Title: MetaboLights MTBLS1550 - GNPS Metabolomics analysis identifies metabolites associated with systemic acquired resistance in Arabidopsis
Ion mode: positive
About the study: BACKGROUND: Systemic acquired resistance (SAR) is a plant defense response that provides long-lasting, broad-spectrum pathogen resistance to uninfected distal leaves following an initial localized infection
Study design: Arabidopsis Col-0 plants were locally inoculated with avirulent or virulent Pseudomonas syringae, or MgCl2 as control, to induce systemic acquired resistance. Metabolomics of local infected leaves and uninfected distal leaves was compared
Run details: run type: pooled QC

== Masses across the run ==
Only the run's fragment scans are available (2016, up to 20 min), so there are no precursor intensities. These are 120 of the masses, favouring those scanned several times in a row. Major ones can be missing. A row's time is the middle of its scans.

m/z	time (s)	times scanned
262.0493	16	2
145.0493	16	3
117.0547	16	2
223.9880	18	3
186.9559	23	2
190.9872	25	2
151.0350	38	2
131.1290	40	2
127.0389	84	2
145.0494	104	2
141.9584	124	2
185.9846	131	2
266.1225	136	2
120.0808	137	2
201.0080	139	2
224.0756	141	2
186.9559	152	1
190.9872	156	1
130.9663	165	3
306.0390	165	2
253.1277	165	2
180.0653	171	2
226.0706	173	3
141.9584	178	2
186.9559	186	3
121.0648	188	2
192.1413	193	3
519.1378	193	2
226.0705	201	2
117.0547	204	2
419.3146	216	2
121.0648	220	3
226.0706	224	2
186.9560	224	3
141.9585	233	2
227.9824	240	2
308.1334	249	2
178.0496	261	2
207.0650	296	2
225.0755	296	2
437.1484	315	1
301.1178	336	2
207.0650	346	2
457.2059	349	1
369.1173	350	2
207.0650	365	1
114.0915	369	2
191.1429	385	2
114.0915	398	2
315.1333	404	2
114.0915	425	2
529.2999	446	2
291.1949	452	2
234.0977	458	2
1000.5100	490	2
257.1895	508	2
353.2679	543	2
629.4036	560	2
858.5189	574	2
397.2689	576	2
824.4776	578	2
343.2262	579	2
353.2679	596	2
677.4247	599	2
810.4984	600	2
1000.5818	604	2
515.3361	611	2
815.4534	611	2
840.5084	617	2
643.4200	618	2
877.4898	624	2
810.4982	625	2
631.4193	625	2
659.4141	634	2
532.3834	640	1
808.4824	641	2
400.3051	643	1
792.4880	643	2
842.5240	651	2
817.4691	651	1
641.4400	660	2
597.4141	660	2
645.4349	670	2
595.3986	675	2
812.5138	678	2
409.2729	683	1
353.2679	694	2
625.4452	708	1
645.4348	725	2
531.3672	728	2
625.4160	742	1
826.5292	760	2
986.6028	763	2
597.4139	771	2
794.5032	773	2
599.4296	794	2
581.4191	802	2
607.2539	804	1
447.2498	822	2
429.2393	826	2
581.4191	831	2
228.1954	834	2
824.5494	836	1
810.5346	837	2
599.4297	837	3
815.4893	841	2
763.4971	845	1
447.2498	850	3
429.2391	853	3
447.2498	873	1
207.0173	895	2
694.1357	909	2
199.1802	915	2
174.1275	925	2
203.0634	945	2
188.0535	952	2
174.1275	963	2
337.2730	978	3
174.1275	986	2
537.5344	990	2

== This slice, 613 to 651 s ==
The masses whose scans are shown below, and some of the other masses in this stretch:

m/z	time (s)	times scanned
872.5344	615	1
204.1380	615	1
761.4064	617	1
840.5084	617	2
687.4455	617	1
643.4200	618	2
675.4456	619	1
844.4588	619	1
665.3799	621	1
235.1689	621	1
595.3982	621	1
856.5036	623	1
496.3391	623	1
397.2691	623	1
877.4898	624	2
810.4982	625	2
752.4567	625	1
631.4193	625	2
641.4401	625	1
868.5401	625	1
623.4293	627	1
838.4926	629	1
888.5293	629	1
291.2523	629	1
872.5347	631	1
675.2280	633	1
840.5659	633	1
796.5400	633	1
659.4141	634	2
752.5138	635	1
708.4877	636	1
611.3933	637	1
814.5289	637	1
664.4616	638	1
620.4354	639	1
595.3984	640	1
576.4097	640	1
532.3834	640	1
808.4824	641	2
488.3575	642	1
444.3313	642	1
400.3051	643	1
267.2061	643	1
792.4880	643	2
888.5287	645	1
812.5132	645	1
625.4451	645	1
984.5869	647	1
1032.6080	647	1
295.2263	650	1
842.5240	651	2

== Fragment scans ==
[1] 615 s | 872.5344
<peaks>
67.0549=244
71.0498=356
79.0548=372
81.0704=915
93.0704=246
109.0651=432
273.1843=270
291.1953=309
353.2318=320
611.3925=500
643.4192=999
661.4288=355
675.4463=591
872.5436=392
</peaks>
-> By mass alone: 109.0651 C7H9O+, 93.0704 C7H9+, 81.0704 C6H9+, 79.0548 C6H7+. No formula scored well. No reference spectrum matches.

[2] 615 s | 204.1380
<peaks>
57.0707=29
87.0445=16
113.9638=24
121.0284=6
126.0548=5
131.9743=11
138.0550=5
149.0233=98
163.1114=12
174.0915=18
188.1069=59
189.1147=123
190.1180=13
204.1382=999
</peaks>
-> Peaks explained: 188.1069 C12H14NO+, 174.0915 C11H12NO+, 163.1114 C11H15O+, 57.0707 C4H9+. Tentative composition C13H18NO+. Estimated probability 0.90.

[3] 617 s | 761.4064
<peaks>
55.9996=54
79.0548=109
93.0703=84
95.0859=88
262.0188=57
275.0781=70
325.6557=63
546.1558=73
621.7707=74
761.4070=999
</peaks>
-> Tentative composition C39H62NaO13+. This scan alone may not settle the call.

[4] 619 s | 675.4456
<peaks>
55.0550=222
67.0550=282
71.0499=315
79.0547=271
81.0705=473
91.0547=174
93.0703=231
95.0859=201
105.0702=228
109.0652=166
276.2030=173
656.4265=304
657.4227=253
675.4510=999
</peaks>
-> Tentative composition C39H63O9+. Estimated probability 0.80.

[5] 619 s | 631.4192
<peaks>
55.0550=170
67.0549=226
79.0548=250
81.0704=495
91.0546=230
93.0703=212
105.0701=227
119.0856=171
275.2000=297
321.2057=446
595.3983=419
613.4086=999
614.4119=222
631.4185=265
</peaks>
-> Tentative composition C37H59O8+. Estimated probability 0.74.

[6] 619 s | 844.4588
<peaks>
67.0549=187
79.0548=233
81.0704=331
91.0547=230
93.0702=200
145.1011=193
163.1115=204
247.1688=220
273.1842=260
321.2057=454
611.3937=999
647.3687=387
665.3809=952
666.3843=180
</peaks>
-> By mass alone: 163.1115 C11H15O+, 93.0702 C7H9+, 91.0547 C7H7+, 81.0704 C6H9+, 79.0548 C6H7+. Commonly read as 91.0547 (benzyl or tropylium), though other structures fit. No formula scored well. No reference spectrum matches.

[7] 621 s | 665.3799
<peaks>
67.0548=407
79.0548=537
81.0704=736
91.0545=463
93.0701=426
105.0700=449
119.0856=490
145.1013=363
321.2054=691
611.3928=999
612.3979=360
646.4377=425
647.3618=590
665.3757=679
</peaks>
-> By mass alone: 119.0856 C9H11+, 105.0700 C8H9+, 91.0545 C7H7+, 81.0704 C6H9+, 79.0548 C6H7+. Commonly read as 91.0545 (benzyl or tropylium), though other structures fit. No formula scored well. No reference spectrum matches.

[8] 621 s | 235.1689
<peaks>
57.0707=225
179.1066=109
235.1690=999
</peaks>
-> Neutral losses: C4H8 to 179.1066. Fragment formulas: 179.1066 C11H15O2+, 57.0707 C4H9+. Likely 3,5-Ditert-butyl-4-hydroxybenzaldehyde, CC(C)(C)c1cc(C=O)cc(C(C)(C)C)c1O (C15H22O2, [M+H]+). Estimated probability 0.81.
Structure candidates for C15H22O2 [M+H]+, most likely first: 3,5-Ditert-butyl-4-hydroxybenzaldehyde, CC(C)(C)c1cc(C=O)cc(C(C)(C)C)c1O 0.81; 3,5-Di-tert-butylsalicylaldehyde, CC(C)(C)c1cc(C=O)c(O)c(C(C)(C)C)c1 0.06; other 0.13

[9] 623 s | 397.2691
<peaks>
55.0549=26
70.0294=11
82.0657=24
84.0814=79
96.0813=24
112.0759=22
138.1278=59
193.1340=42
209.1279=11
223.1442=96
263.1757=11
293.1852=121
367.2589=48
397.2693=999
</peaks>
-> Neutral losses: CH2O to 367.2589. C21H37N2O5+; most likely C21H36N2O5 as [M+H]+. No structure assigned. Estimated probability 0.71.

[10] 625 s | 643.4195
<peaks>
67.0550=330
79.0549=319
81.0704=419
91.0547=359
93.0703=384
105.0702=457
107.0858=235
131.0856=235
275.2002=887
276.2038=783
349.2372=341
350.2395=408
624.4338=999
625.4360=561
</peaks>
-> Composition C38H59O8+; not identified further. This scan alone may not settle the call. Estimated probability 0.92.

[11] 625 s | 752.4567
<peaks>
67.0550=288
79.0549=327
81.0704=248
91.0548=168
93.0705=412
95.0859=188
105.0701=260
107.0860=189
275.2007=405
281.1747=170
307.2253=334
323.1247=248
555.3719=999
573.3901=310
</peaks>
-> Fragments: 275.2007 C18H27O2+, 105.0701 C8H9+, 93.0705 C7H9+, 81.0704 C6H9+, 79.0549 C6H7+, 67.0550 C5H7+. Tentative composition C40H66NO12+. Estimated probability 0.58.

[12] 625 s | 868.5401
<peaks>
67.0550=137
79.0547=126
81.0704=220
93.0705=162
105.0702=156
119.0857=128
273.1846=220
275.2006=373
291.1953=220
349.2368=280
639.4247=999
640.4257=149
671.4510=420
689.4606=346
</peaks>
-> Fragment formulas: 671.4510 C40H63O8+, 275.2006 C18H27O2+. C46H78NO14+; most likely C46H74O14 as [M+NH4]+. No structure assigned. Estimated probability 0.77.

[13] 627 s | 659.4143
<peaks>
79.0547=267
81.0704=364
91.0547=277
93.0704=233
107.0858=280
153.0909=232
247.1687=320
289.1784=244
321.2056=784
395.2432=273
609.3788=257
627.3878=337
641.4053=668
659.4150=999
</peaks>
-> Neutral losses: H2O to 641.4053. Tentative composition C38H59O9+. Estimated probability 0.53.

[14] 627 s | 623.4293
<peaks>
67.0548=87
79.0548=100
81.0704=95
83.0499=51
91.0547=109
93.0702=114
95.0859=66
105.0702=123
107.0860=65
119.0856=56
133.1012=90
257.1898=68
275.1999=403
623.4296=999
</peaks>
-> Tentative composition C39H59O6+. This ion alone may not settle the call. Estimated probability 0.69.

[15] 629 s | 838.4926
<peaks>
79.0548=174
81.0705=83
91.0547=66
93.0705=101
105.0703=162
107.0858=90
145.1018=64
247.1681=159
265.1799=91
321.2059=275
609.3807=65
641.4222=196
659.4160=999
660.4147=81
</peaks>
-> By mass alone: 107.0858 C8H11+, 105.0703 C8H9+, 93.0705 C7H9+, 91.0547 C7H7+, 79.0548 C6H7+. No formula scored well. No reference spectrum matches.

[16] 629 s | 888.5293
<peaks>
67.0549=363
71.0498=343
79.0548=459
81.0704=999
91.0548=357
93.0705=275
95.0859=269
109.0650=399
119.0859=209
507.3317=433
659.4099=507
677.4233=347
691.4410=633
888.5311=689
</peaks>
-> Peaks explained: 691.4410 C39H63O10+, 507.3317 C29H47O7+, 81.0704 C6H9+, 79.0548 C6H7+. Tentative composition C45H78NO16+. Estimated probability 0.90.

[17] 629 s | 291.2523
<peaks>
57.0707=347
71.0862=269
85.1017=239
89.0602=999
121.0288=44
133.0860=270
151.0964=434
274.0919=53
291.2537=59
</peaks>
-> Likely 2-[2-(2-decoxyethoxy)ethoxy]ethanol, CCCCCCCCCCOCCOCCOCCO or a close isomer (C16H34O4, [M+H]+). Estimated probability 0.72. Likely class: Organooxygen compounds.

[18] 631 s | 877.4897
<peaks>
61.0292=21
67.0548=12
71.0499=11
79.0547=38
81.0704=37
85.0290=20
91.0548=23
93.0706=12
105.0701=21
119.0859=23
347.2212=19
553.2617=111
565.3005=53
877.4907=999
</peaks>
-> By mass alone: 119.0859 C9H11+, 105.0701 C8H9+, 91.0548 C7H7+, 81.0704 C6H9+, 79.0547 C6H7+. Commonly read as 91.0548 (benzyl or tropylium), though other structures fit. No formula scored well. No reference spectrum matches.

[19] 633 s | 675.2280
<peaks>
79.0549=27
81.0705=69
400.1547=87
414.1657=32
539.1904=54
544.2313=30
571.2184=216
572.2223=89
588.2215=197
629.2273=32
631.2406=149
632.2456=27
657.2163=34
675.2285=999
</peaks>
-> Neutral losses: CO2 to 631.2406. By mass alone: 81.0705 C6H9+. No formula scored well. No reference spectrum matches.

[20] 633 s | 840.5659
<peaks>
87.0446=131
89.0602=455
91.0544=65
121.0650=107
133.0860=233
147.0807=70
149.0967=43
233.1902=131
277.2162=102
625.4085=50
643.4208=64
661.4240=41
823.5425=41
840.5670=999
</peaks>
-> Assigned product ions: 233.1902 C16H25O+, 133.0860 C6H13O3+, 89.0602 C4H9O2+. Tentative composition C42H82NO15+. Estimated probability 0.74.

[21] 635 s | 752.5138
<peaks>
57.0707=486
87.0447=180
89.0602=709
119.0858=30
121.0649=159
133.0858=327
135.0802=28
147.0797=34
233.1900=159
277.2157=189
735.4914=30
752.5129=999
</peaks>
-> Fragment formulas: 277.2157 C18H29O2+, 133.0858 C6H13O3+, 89.0602 C4H9O2+, 57.0707 C4H9+. Likely CC(C)(C)CC(C)(C)c1ccc(OCCOCCOCCOCCOCCOCCOCCOCCOCCOCCOCCOCCO)cc1 (C38H70O13, [M+NH4]+). Estimated probability 0.74.
Structure candidates for C38H70O13 [M+NH4]+, most likely first: CC(C)(C)CC(C)(C)c1ccc(OCCOCCOCCOCCOCCOCCOCCOCCOCCOCCOCCOCCO)cc1 0.74; CCCCCCCCc1ccc(OCCOCCOCCOCCOCCOCCOCCOCCOCCOCCOCCOCCO)cc1 0.04; other 0.22

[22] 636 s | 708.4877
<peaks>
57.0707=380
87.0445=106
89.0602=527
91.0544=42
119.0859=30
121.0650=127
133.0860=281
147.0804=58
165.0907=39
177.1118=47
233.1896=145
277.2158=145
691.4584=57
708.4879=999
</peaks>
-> Likely Octoxynol-11, CC(C)(C)CC(C)(C)c1ccc(OCCOCCOCCOCCOCCOCCOCCOCCOCCOCCOCCO)cc1 (C36H66O12, [M+NH4]+). Estimated probability 0.75.
Structure candidates for C36H66O12 [M+NH4]+, most likely first: Octoxynol-11, CC(C)(C)CC(C)(C)c1ccc(OCCOCCOCCOCCOCCOCCOCCOCCOCCOCCOCCO)cc1 0.75; CCCCCCCCc1ccc(OCCOCCOCCOCCOCCOCCOCCOCCOCCOCCOCCO)cc1 0.03; other 0.22

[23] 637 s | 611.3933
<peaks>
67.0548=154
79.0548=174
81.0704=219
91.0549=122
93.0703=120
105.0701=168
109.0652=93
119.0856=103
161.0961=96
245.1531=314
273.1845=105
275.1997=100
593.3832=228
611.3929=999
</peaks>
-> Neutral losses: H2O to 593.3832. Peaks explained: 593.3832 C37H53O6+, 245.1531 C16H21O2+, 105.0701 C8H9+, 81.0704 C6H9+, 79.0548 C6H7+, 67.0548 C5H7+. Tentative composition C37H55O7+. Estimated probability 0.54.

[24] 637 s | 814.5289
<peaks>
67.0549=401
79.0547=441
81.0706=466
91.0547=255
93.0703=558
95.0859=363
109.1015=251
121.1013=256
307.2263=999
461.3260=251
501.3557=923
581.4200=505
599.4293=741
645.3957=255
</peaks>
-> By mass alone: 121.1013 C9H13+, 95.0859 C7H11+, 93.0703 C7H9+, 91.0547 C7H7+, 79.0547 C6H7+. Commonly read as 91.0547 (benzyl or tropylium), though other structures fit. No formula scored well. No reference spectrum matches.

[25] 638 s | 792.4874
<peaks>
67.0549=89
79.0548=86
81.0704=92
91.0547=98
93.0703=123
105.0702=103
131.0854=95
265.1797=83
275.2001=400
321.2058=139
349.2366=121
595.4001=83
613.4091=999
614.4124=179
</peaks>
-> [M+NH4]+ of C43H66O12; a weak lead is arabidopside A, CCC=CCC1C(=O)C=CC1CCCCCCCC(=O)OCC(COC1OC(CO)C(O)C(O)C1O)OC(=O)CCCCCC1C=CC(=O)C1CC=CCC or something close to it. Estimated probability 0.52.
Structure candidates for C43H66O12 [M+NH4]+, most likely first: arabidopside A, CCC=CCC1C(=O)C=CC1CCCCCCCC(=O)OCC(COC1OC(CO)C(O)C(O)C1O)OC(=O)CCCCCC1C=CC(=O)C1CC=CCC 0.41; CCC=CCC1C(=O)C=CC1CCCCCCCC(=O)OC(COC(=O)CCCCCC1C=CC(=O)C1CC=CCC)COC1OC(CO)C(O)C(O)C1O (in silico) 0.06; other 0.53

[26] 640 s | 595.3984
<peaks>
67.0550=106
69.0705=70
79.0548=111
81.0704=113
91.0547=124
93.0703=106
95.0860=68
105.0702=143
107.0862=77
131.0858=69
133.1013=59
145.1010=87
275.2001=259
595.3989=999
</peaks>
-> By mass alone: 105.0702 C8H9+, 93.0703 C7H9+, 91.0547 C7H7+, 81.0704 C6H9+, 79.0548 C6H7+. Commonly read as 91.0547 (benzyl or tropylium), though other structures fit. Tentative formulas, best first: C37H55O6+ 0.75. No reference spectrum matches. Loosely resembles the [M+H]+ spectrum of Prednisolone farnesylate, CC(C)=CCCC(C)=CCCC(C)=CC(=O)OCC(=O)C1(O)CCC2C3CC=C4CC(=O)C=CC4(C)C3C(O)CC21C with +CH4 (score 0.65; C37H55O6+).

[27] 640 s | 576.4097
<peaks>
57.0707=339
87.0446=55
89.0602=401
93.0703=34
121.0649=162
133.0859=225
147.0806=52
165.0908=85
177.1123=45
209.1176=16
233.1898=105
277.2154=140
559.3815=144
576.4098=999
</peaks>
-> Fragments: 133.0859 C6H13O3+, 121.0649 C8H9O+, 89.0602 C4H9O2+, 57.0707 C4H9+. [M+NH4]+ of C30H54O9; best candidate, uncertain: Anapoe-X-114, CC(C)(C)CC(C)(C)c1ccc(OCCOCCOCCOCCOCCOCCOCCOCCO)cc1. Estimated probability 0.52.
Structure candidates for C30H54O9 [M+NH4]+, most likely first: Anapoe-X-114, CC(C)(C)CC(C)(C)c1ccc(OCCOCCOCCOCCOCCOCCOCCOCCO)cc1 0.52; CCCCCCCCc1ccc(OCCOCCOCCOCCOCCOCCOCCOCCO)cc1 0.11; other 0.37

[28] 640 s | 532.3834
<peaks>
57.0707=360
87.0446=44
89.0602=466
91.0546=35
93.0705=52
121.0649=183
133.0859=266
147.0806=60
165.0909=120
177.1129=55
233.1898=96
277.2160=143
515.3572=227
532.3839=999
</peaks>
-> Neutral losses: NH3 to 515.3572. Likely CC(C)(C)CC(C)(C)c1ccc(OCCOCCOCCOCCOCCOCCOCCO)cc1 (C28H50O8, [M+NH4]+). Estimated probability 0.76. Likely class: Benzene and substituted derivatives.
Structure candidates for C28H50O8 [M+NH4]+, most likely first: CC(C)(C)CC(C)(C)c1ccc(OCCOCCOCCOCCOCCOCCOCCO)cc1 0.76; other 0.24

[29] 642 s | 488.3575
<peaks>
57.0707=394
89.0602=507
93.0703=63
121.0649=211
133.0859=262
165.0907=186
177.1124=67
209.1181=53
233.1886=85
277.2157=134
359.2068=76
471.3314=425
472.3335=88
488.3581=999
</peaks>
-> Neutral losses: NH3 to 471.3314. Likely CC(C)(C)CC(C)(C)c1ccc(OCCOCCOCCOCCOCCOCCO)cc1 (C26H46O7, [M+NH4]+). Estimated probability 0.77. Likely class: Benzene and substituted derivatives.
Structure candidates for C26H46O7 [M+NH4]+, most likely first: CC(C)(C)CC(C)(C)c1ccc(OCCOCCOCCOCCOCCOCCO)cc1 0.77; other 0.23

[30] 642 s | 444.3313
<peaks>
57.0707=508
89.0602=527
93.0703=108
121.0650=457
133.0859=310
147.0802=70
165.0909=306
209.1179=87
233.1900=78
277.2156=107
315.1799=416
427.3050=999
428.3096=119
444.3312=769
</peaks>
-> Neutral losses: NH3 to 427.3050. Peaks explained: 427.3050 C24H43O6+, 57.0707 C4H9+. Likely CC(C)(C)CC(C)(C)c1ccc(OCCOCCOCCOCCOCCO)cc1 (C24H42O6, [M+NH4]+). Estimated probability 0.76. Likely class: Benzene and substituted derivatives.
Structure candidates for C24H42O6 [M+NH4]+, most likely first: CC(C)(C)CC(C)(C)c1ccc(OCCOCCOCCOCCOCCO)cc1 0.76; other 0.24

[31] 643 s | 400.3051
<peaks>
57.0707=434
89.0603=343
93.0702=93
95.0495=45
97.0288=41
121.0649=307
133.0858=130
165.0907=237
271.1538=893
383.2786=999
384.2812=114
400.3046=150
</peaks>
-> Neutral losses: NH3 to 383.2786. Assigned ions: 383.2786 C22H39O5+, 271.1538 C14H23O5+. [M+NH4]+ of C22H38O5; best candidate, uncertain: Triton X-45(n=4), CC(C)(C)CC(C)(C)c1ccc(OCCOCCOCCOCCO)cc1. Estimated probability 0.68. Likely class: Benzene and substituted derivatives.
Structure candidates for C22H38O5 [M+NH4]+, most likely first: Triton X-45(n=4), CC(C)(C)CC(C)(C)c1ccc(OCCOCCOCCOCCO)cc1 0.68; CCCCCC(C)(C)c1ccc(OCCOCCOCCOCCO)cc1 0.03; other 0.29

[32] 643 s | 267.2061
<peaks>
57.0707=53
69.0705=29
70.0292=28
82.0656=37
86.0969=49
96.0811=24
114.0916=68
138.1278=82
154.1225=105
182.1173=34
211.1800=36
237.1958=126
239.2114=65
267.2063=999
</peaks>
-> Neutral losses: CO to 239.2114, CH2O to 237.1958. Tentative composition C15H27N2O2+. Estimated probability 0.71.

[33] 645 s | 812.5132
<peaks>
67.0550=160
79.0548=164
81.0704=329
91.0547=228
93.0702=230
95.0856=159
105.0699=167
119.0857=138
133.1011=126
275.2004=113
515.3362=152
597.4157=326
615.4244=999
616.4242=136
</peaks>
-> By mass alone: 105.0699 C8H9+, 93.0702 C7H9+, 91.0547 C7H7+, 81.0704 C6H9+, 79.0548 C6H7+. Commonly read as 91.0547 (benzyl or tropylium), though other structures fit. No formula scored well. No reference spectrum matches.

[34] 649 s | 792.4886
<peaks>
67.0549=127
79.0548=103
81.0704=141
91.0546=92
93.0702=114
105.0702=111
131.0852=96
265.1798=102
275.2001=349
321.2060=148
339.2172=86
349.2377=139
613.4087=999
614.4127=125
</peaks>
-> [M+NH4]+ of C43H66O12; a weak lead is arabidopside A, CCC=CCC1C(=O)C=CC1CCCCCCCC(=O)OCC(COC1OC(CO)C(O)C(O)C1O)OC(=O)CCCCCC1C=CC(=O)C1CC=CCC or something close to it. Estimated probability 0.52.
Structure candidates for C43H66O12 [M+NH4]+, most likely first: arabidopside A, CCC=CCC1C(=O)C=CC1CCCCCCCC(=O)OCC(COC1OC(CO)C(O)C(O)C1O)OC(=O)CCCCCC1C=CC(=O)C1CC=CCC 0.41; CCC=CCC1C(=O)C=CC1CCCCCCCC(=O)OC(COC(=O)CCCCCC1C=CC(=O)C1CC=CCC)COC1OC(CO)C(O)C(O)C1O (in silico) 0.06; other 0.53

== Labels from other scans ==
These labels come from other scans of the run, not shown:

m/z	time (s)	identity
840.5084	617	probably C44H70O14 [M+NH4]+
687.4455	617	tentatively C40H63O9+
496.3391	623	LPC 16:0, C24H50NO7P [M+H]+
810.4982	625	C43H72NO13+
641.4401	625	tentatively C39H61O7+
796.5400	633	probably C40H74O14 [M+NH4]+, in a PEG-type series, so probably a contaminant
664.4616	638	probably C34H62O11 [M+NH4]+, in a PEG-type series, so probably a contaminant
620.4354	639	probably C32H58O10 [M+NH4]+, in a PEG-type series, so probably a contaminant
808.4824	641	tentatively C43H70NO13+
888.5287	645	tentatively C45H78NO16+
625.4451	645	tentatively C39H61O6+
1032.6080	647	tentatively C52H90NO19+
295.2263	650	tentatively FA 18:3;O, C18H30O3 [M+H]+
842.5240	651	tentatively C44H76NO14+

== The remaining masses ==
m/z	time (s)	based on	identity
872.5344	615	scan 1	unknown
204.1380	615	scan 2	tentatively C13H18NO+
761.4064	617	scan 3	tentatively C39H62NaO13+
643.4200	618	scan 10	probably C38H59O8+
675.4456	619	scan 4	tentatively C39H63O9+
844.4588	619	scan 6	unknown
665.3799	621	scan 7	unknown
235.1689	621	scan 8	likely 3,5-Ditert-butyl-4-hydroxybenzaldehyde, C15H22O2 [M+H]+, usually a lab contaminant
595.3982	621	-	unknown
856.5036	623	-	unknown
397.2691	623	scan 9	probably C21H36N2O5 [M+H]+
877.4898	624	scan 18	unknown
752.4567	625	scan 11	tentatively C40H66NO12+
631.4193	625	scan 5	tentatively C37H59O8+
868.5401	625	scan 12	probably C46H74O14 [M+NH4]+
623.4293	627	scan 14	tentatively C39H59O6+
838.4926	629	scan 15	unknown
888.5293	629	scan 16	tentatively C45H78NO16+
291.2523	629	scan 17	likely 2-[2-(2-decoxyethoxy)ethoxy]ethanol or an isomer, C16H34O4 [M+H]+, usually a lab contaminant
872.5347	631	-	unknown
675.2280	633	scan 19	unknown
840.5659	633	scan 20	tentatively C42H82NO15+, in a PEG-type series, so probably a contaminant
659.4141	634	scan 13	tentatively C38H59O9+
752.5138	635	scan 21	likely CC(C)(C)CC(C)(C)c1ccc(OCCOCCOCCOCCOCCOCCOCCOCCOCCOCCOCCOCCO)cc1, C38H70O13 [M+NH4]+, usually a lab contaminant
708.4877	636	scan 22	likely Octoxynol-11, C36H66O12 [M+NH4]+, usually a lab contaminant
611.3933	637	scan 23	tentatively C37H55O7+
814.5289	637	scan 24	unknown
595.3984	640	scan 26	unknown
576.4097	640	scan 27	tentatively Anapoe-X-114, C30H54O9 [M+NH4]+, usually a lab contaminant
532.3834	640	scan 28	likely CC(C)(C)CC(C)(C)c1ccc(OCCOCCOCCOCCOCCOCCOCCO)cc1, C28H50O8 [M+NH4]+, usually a lab contaminant
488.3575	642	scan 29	likely CC(C)(C)CC(C)(C)c1ccc(OCCOCCOCCOCCOCCOCCO)cc1, C26H46O7 [M+NH4]+, usually a lab contaminant
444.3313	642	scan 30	likely CC(C)(C)CC(C)(C)c1ccc(OCCOCCOCCOCCOCCO)cc1, C24H42O6 [M+NH4]+, usually a lab contaminant
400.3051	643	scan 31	tentatively Triton X-45(n=4), C22H38O5 [M+NH4]+, usually a lab contaminant
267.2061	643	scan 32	tentatively C15H27N2O2+
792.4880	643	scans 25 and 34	tentatively arabidopside A or an isomer, C43H66O12 [M+NH4]+
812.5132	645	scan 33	unknown
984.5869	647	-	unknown